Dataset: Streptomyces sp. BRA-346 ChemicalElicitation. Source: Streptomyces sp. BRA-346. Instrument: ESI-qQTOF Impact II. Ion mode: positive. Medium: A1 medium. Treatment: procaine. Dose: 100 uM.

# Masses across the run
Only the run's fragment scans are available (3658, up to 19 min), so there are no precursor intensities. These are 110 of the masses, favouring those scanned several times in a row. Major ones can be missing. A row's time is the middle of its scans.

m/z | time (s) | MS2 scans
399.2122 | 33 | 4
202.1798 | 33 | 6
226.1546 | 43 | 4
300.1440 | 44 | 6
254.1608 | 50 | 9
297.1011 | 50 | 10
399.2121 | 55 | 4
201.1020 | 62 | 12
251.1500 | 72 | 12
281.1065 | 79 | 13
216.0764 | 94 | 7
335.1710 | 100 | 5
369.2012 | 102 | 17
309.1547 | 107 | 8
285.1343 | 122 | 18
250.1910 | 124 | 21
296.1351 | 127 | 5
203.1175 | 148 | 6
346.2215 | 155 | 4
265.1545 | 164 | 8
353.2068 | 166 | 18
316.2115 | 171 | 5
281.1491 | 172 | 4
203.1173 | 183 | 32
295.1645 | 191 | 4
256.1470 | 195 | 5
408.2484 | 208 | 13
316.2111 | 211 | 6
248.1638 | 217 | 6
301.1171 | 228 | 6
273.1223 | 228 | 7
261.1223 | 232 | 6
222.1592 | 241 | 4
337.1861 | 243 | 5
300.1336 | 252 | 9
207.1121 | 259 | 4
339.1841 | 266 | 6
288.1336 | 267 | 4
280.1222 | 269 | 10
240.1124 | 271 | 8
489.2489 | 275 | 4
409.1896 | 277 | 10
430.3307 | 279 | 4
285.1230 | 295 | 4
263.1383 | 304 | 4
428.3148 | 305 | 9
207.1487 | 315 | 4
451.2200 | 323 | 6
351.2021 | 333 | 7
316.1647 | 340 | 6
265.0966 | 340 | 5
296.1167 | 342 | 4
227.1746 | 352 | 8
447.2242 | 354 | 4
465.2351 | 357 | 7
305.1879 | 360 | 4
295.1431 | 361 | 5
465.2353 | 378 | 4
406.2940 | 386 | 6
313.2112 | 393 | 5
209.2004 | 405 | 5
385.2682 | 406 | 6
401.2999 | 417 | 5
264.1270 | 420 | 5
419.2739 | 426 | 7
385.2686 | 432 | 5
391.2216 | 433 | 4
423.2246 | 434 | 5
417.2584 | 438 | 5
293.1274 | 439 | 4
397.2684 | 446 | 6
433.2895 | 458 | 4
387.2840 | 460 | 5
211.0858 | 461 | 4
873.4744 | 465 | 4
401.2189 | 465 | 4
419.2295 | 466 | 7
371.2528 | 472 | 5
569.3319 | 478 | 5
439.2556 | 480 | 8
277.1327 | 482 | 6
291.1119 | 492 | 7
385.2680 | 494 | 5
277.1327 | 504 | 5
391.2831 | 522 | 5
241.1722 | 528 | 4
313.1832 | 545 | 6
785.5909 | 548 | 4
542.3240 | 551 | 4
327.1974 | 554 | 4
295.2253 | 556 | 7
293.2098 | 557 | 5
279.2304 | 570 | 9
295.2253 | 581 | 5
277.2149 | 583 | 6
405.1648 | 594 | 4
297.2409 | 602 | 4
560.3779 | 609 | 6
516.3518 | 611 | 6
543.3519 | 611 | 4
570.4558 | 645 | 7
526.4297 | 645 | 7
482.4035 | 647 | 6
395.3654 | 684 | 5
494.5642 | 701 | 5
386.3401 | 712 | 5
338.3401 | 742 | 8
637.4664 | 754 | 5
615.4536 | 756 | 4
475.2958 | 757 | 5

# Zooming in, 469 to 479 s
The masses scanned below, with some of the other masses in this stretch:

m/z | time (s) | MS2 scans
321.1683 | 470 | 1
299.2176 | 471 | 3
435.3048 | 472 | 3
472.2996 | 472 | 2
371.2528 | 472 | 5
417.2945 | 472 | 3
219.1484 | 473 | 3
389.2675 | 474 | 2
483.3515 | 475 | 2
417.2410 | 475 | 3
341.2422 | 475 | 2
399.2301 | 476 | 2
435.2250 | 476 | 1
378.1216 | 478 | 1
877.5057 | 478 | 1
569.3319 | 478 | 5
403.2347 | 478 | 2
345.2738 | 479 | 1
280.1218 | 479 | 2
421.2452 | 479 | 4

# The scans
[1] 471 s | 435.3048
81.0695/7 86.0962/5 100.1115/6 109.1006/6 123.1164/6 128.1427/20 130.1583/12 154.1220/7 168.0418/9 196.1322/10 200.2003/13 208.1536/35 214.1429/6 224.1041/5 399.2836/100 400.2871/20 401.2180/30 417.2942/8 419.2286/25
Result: Ion C21H43N2O7+, likely [M+H]+ of C21H42N2O7; structure open. Estimated probability 0.83.
Peaks:
- 81.0695: C6H9+
- 86.0962: C5H12N+
- 100.1115: C6H14N+
- 109.1006: C8H13+
- 123.1164: C9H15+
- 128.1427: C8H18N+
- 130.1583: C8H20N+
- 154.1220: C9H16NO+
- 196.1322: C11H18NO2+
- 200.2003: C12H26NO+
- 208.1536: C9H22NO4+
- 214.1429: C11H20NO3+
- 399.2836: C21H39N2O5+ (loss of 2 H2O)
- 417.2942: C21H41N2O6+ (loss of H2O)

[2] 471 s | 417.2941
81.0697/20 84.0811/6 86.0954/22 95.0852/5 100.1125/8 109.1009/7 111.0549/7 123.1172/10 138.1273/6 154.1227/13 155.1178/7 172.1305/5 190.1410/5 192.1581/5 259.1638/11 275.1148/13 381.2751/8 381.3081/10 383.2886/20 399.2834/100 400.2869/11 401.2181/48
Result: Comes out with scan 1, and the two masses fit one molecule, C21H42N2O7, as [M+H]+ there and [M+H-H2O]+ here. So this ion is probably C21H41N2O6+.
Peaks:
- 81.0697: C6H9+
- 84.0811: C5H10N+
- 86.0954: C5H12N+
- 95.0852: C7H11+
- 100.1125: C6H14N+
- 109.1009: C8H13+
- 111.0549: C5H7N2O+
- 123.1172: C9H15+
- 138.1273: C9H16N+
- 154.1227: C9H16NO+
- 155.1178: C8H15N2O+
- 192.1581: C9H22NO3+
- 259.1638: C12H23N2O4+
- 381.2751: C21H37N2O4+ (loss of 2 H2O)
- 399.2834: C21H39N2O5+ (loss of H2O)

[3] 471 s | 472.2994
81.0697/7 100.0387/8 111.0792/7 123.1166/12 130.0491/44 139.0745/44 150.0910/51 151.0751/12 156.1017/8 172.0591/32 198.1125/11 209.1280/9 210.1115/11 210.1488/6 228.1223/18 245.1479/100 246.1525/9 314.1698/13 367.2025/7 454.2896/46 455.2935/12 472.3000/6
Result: Ion C23H42N3O7+, likely [M+H]+ of C23H41N3O7; structure open. Estimated probability 0.92.
Peaks:
- 81.0697: C6H9+
- 100.0387: C4H6NO2+
- 111.0792: C7H11O+
- 123.1166: C9H15+
- 130.0491: C5H8NO3+
- 139.0745: C8H11O2+
- 150.0910: C9H12NO+
- 151.0751: C9H11O2+
- 156.1017: C8H14NO2+
- 172.0591: C7H10NO4+
- 198.1125: C10H16NO3+
- 209.1280: C11H17N2O2+
- 210.1115: C11H16NO3+
- 210.1488: C12H20NO2+
- 228.1223: C11H18NO4+
- 245.1479: C11H21N2O4+
- 314.1698: C14H24N3O5+
- 454.2896: C23H40N3O6+ (loss of H2O)
- 472.3000: precursor

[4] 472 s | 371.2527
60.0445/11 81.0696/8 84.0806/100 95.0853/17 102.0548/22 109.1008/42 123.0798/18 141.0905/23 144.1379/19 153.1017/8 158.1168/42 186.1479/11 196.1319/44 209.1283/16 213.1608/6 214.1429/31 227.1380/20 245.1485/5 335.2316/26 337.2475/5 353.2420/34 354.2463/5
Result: The ion is C19H35N2O5+. Estimated probability 0.99.
Peaks:
- 60.0445: C2H6NO+
- 81.0696: C6H9+
- 84.0806: C5H10N+
- 95.0853: C7H11+
- 102.0548: C4H8NO2+
- 109.1008: C8H13+
- 123.0798: C8H11O+
- 141.0905: C8H13O2+
- 144.1379: C8H18NO+
- 153.1017: C8H13N2O+
- 158.1168: C8H16NO2+
- 186.1479: C10H20NO2+
- 196.1319: C11H18NO2+
- 209.1283: C11H17N2O2+
- 214.1429: C11H20NO3+
- 227.1380: C11H19N2O3+
- 245.1485: C11H21N2O4+
- 335.2316: C19H31N2O3+ (loss of 2 H2O)
- 353.2420: C19H33N2O4+ (loss of H2O)

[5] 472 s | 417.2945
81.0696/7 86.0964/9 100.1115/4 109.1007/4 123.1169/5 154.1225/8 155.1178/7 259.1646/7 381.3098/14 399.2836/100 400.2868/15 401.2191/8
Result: Appears at about the same time as scan 1, and together they fit one molecule, C21H42N2O7, as [M+H]+ there and [M+H-H2O]+ here. The ion is then C21H41N2O6+.
Peaks:
- 81.0696: C6H9+
- 86.0964: C5H12N+
- 100.1115: C6H14N+
- 109.1007: C8H13+
- 123.1169: C9H15+
- 154.1225: C9H16NO+
- 155.1178: C8H15N2O+
- 259.1646: C12H23N2O4+
- 399.2836: C21H39N2O5+ (loss of H2O)

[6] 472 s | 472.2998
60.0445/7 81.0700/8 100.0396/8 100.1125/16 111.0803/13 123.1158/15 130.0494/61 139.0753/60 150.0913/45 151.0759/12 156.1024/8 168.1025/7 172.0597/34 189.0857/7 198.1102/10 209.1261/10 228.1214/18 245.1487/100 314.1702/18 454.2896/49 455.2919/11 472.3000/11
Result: Ion C23H42N3O7+, likely [M+H]+ of C23H41N3O7; structure open. Estimated probability 0.91.
Peaks:
- 60.0445: C2H6NO+
- 81.0700: C6H9+
- 100.0396: C4H6NO2+
- 100.1125: C6H14N+
- 111.0803: C7H11O+
- 123.1158: C9H15+
- 130.0494: C5H8NO3+
- 139.0753: C8H11O2+
- 150.0913: C9H12NO+
- 151.0759: C9H11O2+
- 156.1024: C8H14NO2+
- 168.1025: C9H14NO2+
- 172.0597: C7H10NO4+
- 189.0857: C7H13N2O4+
- 228.1214: C11H18NO4+
- 245.1487: C11H21N2O4+
- 314.1702: C14H24N3O5+
- 454.2896: C23H40N3O6+ (loss of H2O)
- 472.3000: precursor

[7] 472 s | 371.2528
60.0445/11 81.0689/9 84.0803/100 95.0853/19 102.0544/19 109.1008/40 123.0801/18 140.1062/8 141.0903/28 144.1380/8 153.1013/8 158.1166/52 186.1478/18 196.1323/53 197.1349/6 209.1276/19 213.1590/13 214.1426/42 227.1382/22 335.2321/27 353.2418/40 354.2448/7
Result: The ion is C19H35N2O5+. Estimated probability 0.99.
Peaks:
- 60.0445: C2H6NO+
- 81.0689: C6H9+
- 84.0803: C5H10N+
- 95.0853: C7H11+
- 102.0544: C4H8NO2+
- 109.1008: C8H13+
- 123.0801: C8H11O+
- 140.1062: C8H14NO+
- 141.0903: C8H13O2+
- 144.1380: C8H18NO+
- 153.1013: C8H13N2O+
- 158.1166: C8H16NO2+
- 186.1478: C10H20NO2+
- 196.1323: C11H18NO2+
- 209.1276: C11H17N2O2+
- 213.1590: C11H21N2O2+
- 214.1426: C11H20NO3+
- 227.1382: C11H19N2O3+
- 335.2321: C19H31N2O3+ (loss of 2 H2O)
- 353.2418: C19H33N2O4+ (loss of H2O)

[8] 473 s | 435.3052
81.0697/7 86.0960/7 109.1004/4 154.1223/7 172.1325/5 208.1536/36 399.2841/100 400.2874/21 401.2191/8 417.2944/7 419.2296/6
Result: Ion C21H43N2O7+, likely [M+H]+ of C21H42N2O7; structure open. Estimated probability 0.84.
Peaks:
- 81.0697: C6H9+
- 86.0960: C5H12N+
- 109.1004: C8H13+
- 154.1223: C9H16NO+
- 172.1325: C9H18NO2+
- 208.1536: C9H22NO4+
- 399.2841: C21H39N2O5+ (loss of 2 H2O)
- 417.2944: C21H41N2O6+ (loss of H2O)

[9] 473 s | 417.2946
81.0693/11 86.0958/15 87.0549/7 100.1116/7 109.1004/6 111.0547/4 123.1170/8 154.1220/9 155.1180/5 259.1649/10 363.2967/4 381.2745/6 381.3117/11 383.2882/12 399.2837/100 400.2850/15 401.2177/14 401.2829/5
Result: Appears at about the same time as scan 1, and together they fit one molecule, C21H42N2O7, as [M+H]+ there and [M+H-H2O]+ here. The ion is then C21H41N2O6+.
Peaks:
- 81.0693: C6H9+
- 86.0958: C5H12N+
- 87.0549: C3H7N2O+
- 100.1116: C6H14N+
- 109.1004: C8H13+
- 111.0547: C5H7N2O+
- 123.1170: C9H15+
- 154.1220: C9H16NO+
- 155.1180: C8H15N2O+
- 259.1649: C12H23N2O4+
- 381.2745: C21H37N2O4+ (loss of 2 H2O)
- 399.2837: C21H39N2O5+ (loss of H2O)

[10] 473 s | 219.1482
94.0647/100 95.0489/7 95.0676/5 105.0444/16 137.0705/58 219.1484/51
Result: Likely 1-cyclohexyl-3-phenylurea, O=C(Nc1ccccc1)NC1CCCCC1 (C13H18N2O, [M+H]+). Estimated probability 0.75.
Structure candidates for C13H18N2O [M+H]+, most likely first:
- 1-cyclohexyl-3-phenylurea, O=C(Nc1ccccc1)NC1CCCCC1: 0.75
- something else: 0.25
Peaks:
- 94.0647: C6H8N+
- 95.0489: C6H7O+
- 105.0444: C6H5N2+
- 137.0705: C7H9N2O+ (loss of C6H10)
- 219.1484: precursor

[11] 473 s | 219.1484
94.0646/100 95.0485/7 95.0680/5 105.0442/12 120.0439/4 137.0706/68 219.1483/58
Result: Likely 1-cyclohexyl-3-phenylurea, O=C(Nc1ccccc1)NC1CCCCC1 (C13H18N2O, [M+H]+). Estimated probability 0.76. Class: Benzene and substituted derivatives.
Structure candidates for C13H18N2O [M+H]+, most likely first:
- 1-cyclohexyl-3-phenylurea, O=C(Nc1ccccc1)NC1CCCCC1: 0.76
- something else: 0.24
Peaks:
- 94.0646: C6H8N+
- 95.0485: C6H7O+
- 105.0442: C6H5N2+
- 120.0439: C7H6NO+ (loss of C6H13N)
- 137.0706: C7H9N2O+ (loss of C6H10)
- 219.1483: precursor

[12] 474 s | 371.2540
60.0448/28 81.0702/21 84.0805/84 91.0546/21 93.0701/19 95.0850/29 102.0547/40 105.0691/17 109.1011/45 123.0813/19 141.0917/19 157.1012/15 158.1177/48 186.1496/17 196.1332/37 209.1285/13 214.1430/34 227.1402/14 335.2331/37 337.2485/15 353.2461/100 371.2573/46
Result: Ion C19H35N2O5+, likely [M+H]+ of C19H34N2O5; structure open. A better scan would help confirm this. Estimated probability 0.83.
Peaks:
- 60.0448: C2H6NO+
- 81.0702: C6H9+
- 84.0805: C5H10N+
- 91.0546: C7H7+
- 93.0701: C7H9+
- 95.0850: C7H11+
- 102.0547: C4H8NO2+
- 105.0691: C8H9+
- 109.1011: C8H13+
- 123.0813: C8H11O+
- 141.0917: C8H13O2+
- 157.1012: C12H13+
- 158.1177: C8H16NO2+
- 186.1496: C10H20NO2+
- 196.1332: C11H18NO2+
- 209.1285: C11H17N2O2+
- 214.1430: C11H20NO3+
- 335.2331: C19H31N2O3+ (loss of 2 H2O)
- 371.2573: precursor

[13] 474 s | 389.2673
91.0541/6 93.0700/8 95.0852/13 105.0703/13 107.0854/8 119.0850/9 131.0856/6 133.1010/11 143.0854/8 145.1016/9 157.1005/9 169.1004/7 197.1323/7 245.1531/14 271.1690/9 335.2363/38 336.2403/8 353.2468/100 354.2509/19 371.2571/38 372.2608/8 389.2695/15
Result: The ion is C24H37O4+. Estimated probability 1.00.
Peaks:
- 91.0541: C7H7+
- 93.0700: C7H9+
- 95.0852: C7H11+
- 105.0703: C8H9+
- 107.0854: C8H11+
- 119.0850: C9H11+
- 131.0856: C10H11+
- 133.1010: C10H13+
- 143.0854: C11H11+
- 145.1016: C11H13+
- 157.1005: C12H13+
- 169.1004: C13H13+
- 197.1323: C15H17+
- 245.1531: C16H21O2+
- 271.1690: C18H23O2+
- 335.2363: C24H31O+ (loss of 3 H2O)
- 353.2468: C24H33O2+ (loss of 2 H2O)
- 371.2571: C24H35O3+ (loss of H2O)
- 389.2695: precursor

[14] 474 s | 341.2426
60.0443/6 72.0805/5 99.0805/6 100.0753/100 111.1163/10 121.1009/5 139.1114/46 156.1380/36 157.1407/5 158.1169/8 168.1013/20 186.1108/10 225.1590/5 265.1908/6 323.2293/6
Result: The ion is C18H33N2O4+. Estimated probability 1.00.
Peaks:
- 60.0443: C2H6NO+
- 72.0805: C4H10N+
- 99.0805: C6H11O+
- 100.0753: C5H10NO+
- 111.1163: C8H15+
- 121.1009: C9H13+
- 139.1114: C9H15O+
- 156.1380: C9H18NO+
- 158.1169: C8H16NO2+
- 168.1013: C9H14NO2+
- 186.1108: C9H16NO3+
- 225.1590: C12H21N2O2+
- 265.1908: C15H25N2O2+ (loss of C3H8O2)

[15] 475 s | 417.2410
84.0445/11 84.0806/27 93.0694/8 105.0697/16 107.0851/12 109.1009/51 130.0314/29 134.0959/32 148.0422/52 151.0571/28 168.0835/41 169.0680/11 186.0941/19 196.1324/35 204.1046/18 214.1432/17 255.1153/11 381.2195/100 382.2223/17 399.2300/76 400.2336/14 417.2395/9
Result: Mass differences fit H2O to 399.2300, 2 H2O to 381.2195. Fragments with one fitting formula: 134.0959 C9H12N+, 109.1009 C8H13+, 107.0851 C8H11+, 105.0697 C8H9+, 93.0694 C7H9+, 84.0806 C5H10N+, 84.0445 C4H6NO+. Commonly read as 84.0806 (lysine or pipecolate immonium), though other structures fit. Formula candidates: C20H37N2O5S+ 0.29. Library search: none.

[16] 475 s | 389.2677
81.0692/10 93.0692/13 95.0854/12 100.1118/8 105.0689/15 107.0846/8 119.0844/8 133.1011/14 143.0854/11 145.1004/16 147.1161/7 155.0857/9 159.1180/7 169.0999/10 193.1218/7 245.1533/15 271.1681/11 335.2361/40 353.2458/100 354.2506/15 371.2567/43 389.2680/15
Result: The ion is C24H37O4+. Estimated probability 1.00.
Peaks:
- 81.0692: C6H9+
- 93.0692: C7H9+
- 95.0854: C7H11+
- 105.0689: C8H9+
- 107.0846: C8H11+
- 119.0844: C9H11+
- 133.1011: C10H13+
- 143.0854: C11H11+
- 145.1004: C11H13+
- 147.1161: C11H15+
- 155.0857: C12H11+
- 169.0999: C13H13+
- 193.1218: C12H17O2+
- 245.1533: C16H21O2+
- 271.1681: C18H23O2+
- 335.2361: C24H31O+ (loss of 3 H2O)
- 353.2458: C24H33O2+ (loss of 2 H2O)
- 371.2567: C24H35O3+ (loss of H2O)
- 389.2680: precursor

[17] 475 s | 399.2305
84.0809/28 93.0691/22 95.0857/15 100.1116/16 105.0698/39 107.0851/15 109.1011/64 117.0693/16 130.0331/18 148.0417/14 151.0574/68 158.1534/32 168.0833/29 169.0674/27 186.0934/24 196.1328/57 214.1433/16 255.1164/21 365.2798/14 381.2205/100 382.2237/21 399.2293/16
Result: Best ion formula, uncertain: C20H35N2O4S+. Estimated probability 0.64.
Peaks:
- 84.0809: C5H10N+
- 93.0691: C7H9+
- 95.0857: C7H11+
- 100.1116: C6H14N+
- 105.0698: C8H9+
- 107.0851: C8H11+
- 109.1011: C8H13+
- 117.0693: C9H9+
- 148.0417: C5H10NO2S+
- 151.0574: C9H11S+
- 158.1534: C9H20NO+
- 168.0833: C9H14NS+
- 169.0674: C9H13OS+
- 186.0934: C9H16NOS+
- 196.1328: C11H18NO2+
- 214.1433: C11H20NO3+
- 255.1164: C12H19N2O2S+
- 381.2205: C20H33N2O3S+ (loss of H2O)
- 399.2293: precursor

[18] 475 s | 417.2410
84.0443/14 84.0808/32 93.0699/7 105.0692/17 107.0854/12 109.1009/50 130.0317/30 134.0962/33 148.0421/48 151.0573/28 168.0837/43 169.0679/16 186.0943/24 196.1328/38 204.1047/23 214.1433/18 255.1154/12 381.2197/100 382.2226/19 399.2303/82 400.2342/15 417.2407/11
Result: Mass differences fit H2O to 399.2303, 2 H2O to 381.2197. Fragments with one fitting formula: 134.0962 C9H12N+, 109.1009 C8H13+, 107.0854 C8H11+, 105.0692 C8H9+, 93.0699 C7H9+, 84.0808 C5H10N+, 84.0443 C4H6NO+. Commonly read as 84.0808 (lysine or pipecolate immonium), though other structures fit. Formula candidates: C20H37N2O5S+ 0.28. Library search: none.

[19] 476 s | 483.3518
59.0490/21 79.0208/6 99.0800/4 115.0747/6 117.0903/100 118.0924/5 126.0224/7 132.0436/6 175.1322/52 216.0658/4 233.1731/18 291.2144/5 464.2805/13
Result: Tentatively PPG (8), CC(O)COC(C)COC(C)COC(C)COC(C)COC(C)COC(C)COC(C)CO (C24H50O9, [M+H]+). Estimated probability 0.59. Class: Organooxygen compounds.
Structure candidates for C24H50O9 [M+H]+, most likely first:
- PPG (8), CC(O)COC(C)COC(C)COC(C)COC(C)COC(C)COC(C)COC(C)CO: 0.59
- CC(O)COC(C)COC(C)COC(C)COCC(C)OCC(C)OCC(C)OCC(C)O: 0.06
- OCCCOCCCOCCCOCCCOCCCOCCCOCCCOCCCO: 0.06
- something else: 0.29
Peaks:
- 59.0490: C3H7O+
- 99.0800: C6H11O+
- 115.0747: C6H11O2+
- 117.0903: C6H13O2+
- 175.1322: C9H19O3+
- 233.1731: C12H25O4+
- 291.2144: C15H31O5+

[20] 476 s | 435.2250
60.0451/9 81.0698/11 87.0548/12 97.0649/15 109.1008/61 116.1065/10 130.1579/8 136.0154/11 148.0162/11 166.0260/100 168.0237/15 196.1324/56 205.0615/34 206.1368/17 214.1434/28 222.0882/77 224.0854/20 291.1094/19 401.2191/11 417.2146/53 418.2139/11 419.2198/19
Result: Mass differences fit H2O to 417.2146. Fragments with one fitting formula: 130.1579 C8H20N+, 109.1008 C8H13+, 87.0548 C3H7N2O+, 81.0698 C6H9+, 60.0451 C2H6NO+. Formula: undetermined. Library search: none.

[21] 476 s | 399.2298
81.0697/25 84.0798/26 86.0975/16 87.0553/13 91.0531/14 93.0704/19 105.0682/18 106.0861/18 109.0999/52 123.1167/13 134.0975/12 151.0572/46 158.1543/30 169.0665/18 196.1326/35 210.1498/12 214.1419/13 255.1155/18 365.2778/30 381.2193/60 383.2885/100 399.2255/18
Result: Best ion formula, uncertain: C20H35N2O4S+. Estimated probability 0.64.
Peaks:
- 81.0697: C6H9+
- 84.0798: C5H10N+
- 87.0553: C3H7N2O+
- 91.0531: C7H7+
- 93.0704: C7H9+
- 106.0861: C4H12NO2+
- 109.0999: C8H13+
- 123.1167: C9H15+
- 151.0572: C9H11S+
- 158.1543: C9H20NO+
- 169.0665: C9H13OS+
- 196.1326: C11H18NO2+
- 210.1498: C12H20NO2+
- 214.1419: C11H20NO3+
- 255.1155: C12H19N2O2S+
- 381.2193: C20H33N2O3S+ (loss of H2O)
- 399.2255: precursor

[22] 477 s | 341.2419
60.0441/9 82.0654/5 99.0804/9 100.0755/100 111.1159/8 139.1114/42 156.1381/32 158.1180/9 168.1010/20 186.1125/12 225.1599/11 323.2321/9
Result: The ion is C18H33N2O4+. Estimated probability 1.00.
Peaks:
- 60.0441: C2H6NO+
- 82.0654: C5H8N+
- 99.0804: C6H11O+
- 100.0755: C5H10NO+
- 111.1159: C8H15+
- 139.1114: C9H15O+
- 156.1381: C9H18NO+
- 158.1180: C8H16NO2+
- 168.1010: C9H14NO2+
- 186.1125: C9H16NO3+
- 225.1599: C12H21N2O2+
- 323.2321: C18H31N2O3+ (loss of H2O)

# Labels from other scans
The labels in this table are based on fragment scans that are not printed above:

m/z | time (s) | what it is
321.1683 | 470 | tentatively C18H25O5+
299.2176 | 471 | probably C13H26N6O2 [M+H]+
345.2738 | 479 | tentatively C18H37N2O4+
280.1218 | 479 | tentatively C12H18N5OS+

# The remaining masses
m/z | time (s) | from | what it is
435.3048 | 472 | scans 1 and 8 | probably C21H42N2O7 [M+H]+
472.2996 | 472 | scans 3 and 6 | probably C23H41N3O7 [M+H]+
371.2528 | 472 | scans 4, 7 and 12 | probably C19H34N2O5 [M+H]+
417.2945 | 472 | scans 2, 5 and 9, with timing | probably [M+H-H2O]+ of the molecule that gives 435.3048 (C21H42N2O7)
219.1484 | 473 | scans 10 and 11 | likely 1-cyclohexyl-3-phenylurea, C13H18N2O [M+H]+
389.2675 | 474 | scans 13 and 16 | C24H37O4+
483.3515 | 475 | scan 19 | tentatively PPG (8), C24H50O9 [M+H]+, usually a lab contaminant
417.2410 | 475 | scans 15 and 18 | unknown
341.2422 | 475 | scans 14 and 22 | C18H33N2O4+
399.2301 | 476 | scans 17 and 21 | tentatively C20H35N2O4S+
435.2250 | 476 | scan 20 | unknown
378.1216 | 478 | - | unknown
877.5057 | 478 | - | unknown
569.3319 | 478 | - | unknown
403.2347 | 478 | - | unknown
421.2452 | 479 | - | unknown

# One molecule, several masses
- At 472 s, 2 masses probably come from one molecule, C21H42N2O7: 435.3048 [M+H]+ and 417.2945 [M+H-H2O]+.